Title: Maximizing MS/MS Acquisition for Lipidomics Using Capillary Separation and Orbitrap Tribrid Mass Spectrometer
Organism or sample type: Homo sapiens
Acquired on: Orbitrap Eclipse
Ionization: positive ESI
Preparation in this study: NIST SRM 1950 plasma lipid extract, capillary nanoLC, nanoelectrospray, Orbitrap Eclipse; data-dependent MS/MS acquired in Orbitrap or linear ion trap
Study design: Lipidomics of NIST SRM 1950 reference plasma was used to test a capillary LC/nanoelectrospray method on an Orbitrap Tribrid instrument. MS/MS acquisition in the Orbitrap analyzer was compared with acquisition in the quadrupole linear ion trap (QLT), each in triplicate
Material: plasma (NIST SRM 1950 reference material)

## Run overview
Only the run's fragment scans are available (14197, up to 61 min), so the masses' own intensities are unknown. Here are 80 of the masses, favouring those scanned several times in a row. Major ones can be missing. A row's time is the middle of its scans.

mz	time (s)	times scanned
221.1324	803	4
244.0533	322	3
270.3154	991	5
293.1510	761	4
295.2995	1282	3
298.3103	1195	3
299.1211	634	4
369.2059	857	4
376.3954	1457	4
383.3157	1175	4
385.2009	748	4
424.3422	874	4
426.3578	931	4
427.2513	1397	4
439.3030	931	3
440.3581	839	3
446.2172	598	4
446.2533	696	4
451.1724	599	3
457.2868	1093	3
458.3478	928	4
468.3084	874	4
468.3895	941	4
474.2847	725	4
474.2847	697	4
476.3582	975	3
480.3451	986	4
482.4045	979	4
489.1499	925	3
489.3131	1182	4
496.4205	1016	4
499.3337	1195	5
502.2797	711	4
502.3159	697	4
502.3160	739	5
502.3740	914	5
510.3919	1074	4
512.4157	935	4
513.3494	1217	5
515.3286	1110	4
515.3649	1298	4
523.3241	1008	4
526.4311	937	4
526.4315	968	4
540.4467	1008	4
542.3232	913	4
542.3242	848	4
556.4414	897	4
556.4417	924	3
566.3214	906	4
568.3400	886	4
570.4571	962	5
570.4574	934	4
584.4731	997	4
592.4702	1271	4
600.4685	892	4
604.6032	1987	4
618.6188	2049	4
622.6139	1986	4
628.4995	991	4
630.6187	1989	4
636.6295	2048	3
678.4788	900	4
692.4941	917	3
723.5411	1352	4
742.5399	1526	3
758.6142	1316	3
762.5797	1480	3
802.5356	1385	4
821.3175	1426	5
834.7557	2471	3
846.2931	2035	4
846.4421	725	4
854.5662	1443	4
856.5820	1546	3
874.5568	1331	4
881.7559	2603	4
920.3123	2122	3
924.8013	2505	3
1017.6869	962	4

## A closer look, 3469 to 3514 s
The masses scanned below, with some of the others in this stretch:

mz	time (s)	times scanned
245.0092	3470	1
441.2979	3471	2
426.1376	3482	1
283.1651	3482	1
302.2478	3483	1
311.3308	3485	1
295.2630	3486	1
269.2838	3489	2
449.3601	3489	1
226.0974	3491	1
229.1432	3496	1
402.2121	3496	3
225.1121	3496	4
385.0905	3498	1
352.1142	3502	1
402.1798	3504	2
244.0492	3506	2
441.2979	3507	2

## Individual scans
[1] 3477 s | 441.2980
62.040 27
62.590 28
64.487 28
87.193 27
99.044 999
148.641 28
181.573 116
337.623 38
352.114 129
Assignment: [M+Na]+ of C26H42O4, probably Maxacalcitol, C=C1C(=CC=C2CCCC3(C)C2CCC3C(C)OCCC(C)(C)O)CC(O)CC1O.
Annotated peaks: 99.044 C5H7O2+
Chance of each structure for C26H42O4 [M+Na]+: Maxacalcitol, C=C1C(=CC=C2CCCC3(C)C2CCC3C(C)OCCC(C)(C)O)CC(O)CC1O (71%) | something else (29%)

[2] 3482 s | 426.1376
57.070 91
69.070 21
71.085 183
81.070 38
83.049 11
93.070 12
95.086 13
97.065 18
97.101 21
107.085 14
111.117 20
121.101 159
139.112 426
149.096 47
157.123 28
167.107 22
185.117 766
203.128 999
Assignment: Tentative formulas, best first: C17H25NNaO10+ 0.57; C23H24NO5S+ 0.23. The first would be C17H25NO10 as [M+Na]+. Assuming C17H25NNaO10+: assigned product ions: 203.128 C10H19O4+, 185.117 C10H17O3+, 149.096 C10H13O+, 139.112 C9H15O+, 121.101 C9H13+, 71.085 C5H11+, 57.070 C4H9+. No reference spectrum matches.

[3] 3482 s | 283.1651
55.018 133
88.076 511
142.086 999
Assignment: Tentative composition C14H23N2O4+.
Annotated peaks: 55.018 C3H3O+ | 88.076 C4H10NO+ | 142.086 C7H12NO2+

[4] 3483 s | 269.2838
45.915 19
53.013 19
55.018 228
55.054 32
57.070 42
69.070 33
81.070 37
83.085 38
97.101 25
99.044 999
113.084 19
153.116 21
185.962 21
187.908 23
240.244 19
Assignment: Tentative composition C18H37O+. Some main peaks are unassigned, so the spectrum may be mixed.

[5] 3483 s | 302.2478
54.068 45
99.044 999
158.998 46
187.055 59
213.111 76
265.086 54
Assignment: Tentative composition C20H32NO+. Some main peaks are unassigned, so the spectrum may be mixed.

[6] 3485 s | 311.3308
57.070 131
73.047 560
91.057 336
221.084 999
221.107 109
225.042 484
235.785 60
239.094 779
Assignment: Likely siloxane background ion.

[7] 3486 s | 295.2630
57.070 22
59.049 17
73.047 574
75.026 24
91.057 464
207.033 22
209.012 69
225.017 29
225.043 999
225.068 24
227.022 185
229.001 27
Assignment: Likely siloxane background ion.

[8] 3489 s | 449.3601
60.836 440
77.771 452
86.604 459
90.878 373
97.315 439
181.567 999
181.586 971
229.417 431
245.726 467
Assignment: Composition C26H50NaO4+; not identified further. This ion alone may not settle the call. Some main peaks are unassigned, so the spectrum may be mixed.

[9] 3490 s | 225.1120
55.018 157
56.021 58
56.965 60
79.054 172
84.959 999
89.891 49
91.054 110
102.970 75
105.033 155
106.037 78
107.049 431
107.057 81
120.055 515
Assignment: Composition C12H17O4+; not identified further. A better scan would help confirm this. Some main peaks are unassigned, so the spectrum may be mixed.

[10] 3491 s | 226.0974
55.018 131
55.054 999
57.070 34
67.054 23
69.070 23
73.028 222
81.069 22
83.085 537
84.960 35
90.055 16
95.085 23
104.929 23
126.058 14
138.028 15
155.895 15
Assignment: Small ions: 83.085 C6H11+, 55.054 C4H7+, 55.018 C3H3O+. No confident formula. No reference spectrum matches.

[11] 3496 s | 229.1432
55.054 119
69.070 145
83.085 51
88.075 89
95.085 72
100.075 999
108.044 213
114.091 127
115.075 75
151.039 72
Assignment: Small ions: 115.075 C6H11O2+, 95.085 C7H11+, 83.085 C6H11+, 69.070 C5H9+, 55.054 C4H7+. No confident formula. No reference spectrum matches.

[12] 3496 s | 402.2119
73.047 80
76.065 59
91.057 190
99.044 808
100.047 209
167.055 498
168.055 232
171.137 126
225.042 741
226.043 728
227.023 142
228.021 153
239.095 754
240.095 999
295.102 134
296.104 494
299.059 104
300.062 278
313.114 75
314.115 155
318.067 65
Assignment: Tentative composition C19H32NO8+. A better scan would help confirm this. Some main peaks are unassigned, so the spectrum may be mixed.

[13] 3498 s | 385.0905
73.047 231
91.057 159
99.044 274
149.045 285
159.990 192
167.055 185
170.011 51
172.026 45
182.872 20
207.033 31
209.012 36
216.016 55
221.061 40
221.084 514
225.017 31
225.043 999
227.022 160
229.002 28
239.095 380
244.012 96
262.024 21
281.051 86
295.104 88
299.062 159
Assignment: Likely siloxane background ion.

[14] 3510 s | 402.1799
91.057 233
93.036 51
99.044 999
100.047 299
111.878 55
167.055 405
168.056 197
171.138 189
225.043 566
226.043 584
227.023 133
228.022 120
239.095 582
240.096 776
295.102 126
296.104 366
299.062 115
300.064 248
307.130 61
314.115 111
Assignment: Small ions: 171.138 C10H19O2+, 99.044 C5H7O2+. No confident formula. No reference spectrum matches.

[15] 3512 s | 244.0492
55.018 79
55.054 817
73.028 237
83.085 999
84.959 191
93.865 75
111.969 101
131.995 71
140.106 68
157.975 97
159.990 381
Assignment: Small ions: 83.085 C6H11+, 73.028 C3H5O2+, 55.054 C4H7+, 55.018 C3H3O+. No confident formula. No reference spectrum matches.

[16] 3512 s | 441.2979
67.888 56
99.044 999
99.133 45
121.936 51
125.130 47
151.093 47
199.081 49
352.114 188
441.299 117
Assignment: Tentatively Maxacalcitol, C=C1C(=CC=C2CCCC3(C)C2CCC3C(C)OCCC(C)(C)O)CC(O)CC1O (C26H42O4, [M+Na]+).
Annotated peaks: 99.044 C5H7O2+ | 441.299 C26H42NaO4+ (precursor)

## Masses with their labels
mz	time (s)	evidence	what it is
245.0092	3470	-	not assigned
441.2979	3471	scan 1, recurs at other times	likely Maxacalcitol, C26H42O4 [M+Na]+ (perhaps background, or a peak's tail)
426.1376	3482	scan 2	not assigned
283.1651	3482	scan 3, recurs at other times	tentatively C14H23N2O4+ (perhaps background, or a peak's tail)
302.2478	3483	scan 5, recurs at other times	tentatively C20H32NO+ (the spectrum may be mixed) (perhaps background, or a peak's tail)
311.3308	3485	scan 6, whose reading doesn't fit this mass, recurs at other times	not assigned (perhaps background, or a peak's tail)
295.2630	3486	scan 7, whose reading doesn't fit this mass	not assigned
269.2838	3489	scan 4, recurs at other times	tentatively C18H37O+ (the spectrum may be mixed) (perhaps background, or a peak's tail)
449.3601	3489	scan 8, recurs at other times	probably C26H50NaO4+ (the spectrum may be mixed) (perhaps background, or a peak's tail)
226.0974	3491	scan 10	not assigned
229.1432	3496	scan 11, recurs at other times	not assigned (perhaps background, or a peak's tail)
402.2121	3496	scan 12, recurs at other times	tentatively C19H32NO8+ (the spectrum may be mixed) (perhaps background, or a peak's tail)
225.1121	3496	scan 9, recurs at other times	probably C12H17O4+ (the spectrum may be mixed) (perhaps background, or a peak's tail)
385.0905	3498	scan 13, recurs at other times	probably a siloxane background ion (perhaps background, or a peak's tail)
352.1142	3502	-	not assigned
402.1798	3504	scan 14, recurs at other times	not assigned (perhaps background, or a peak's tail)
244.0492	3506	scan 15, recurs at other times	not assigned (perhaps background, or a peak's tail)
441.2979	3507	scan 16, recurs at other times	tentatively Maxacalcitol, C26H42O4 [M+Na]+ (perhaps background, or a peak's tail)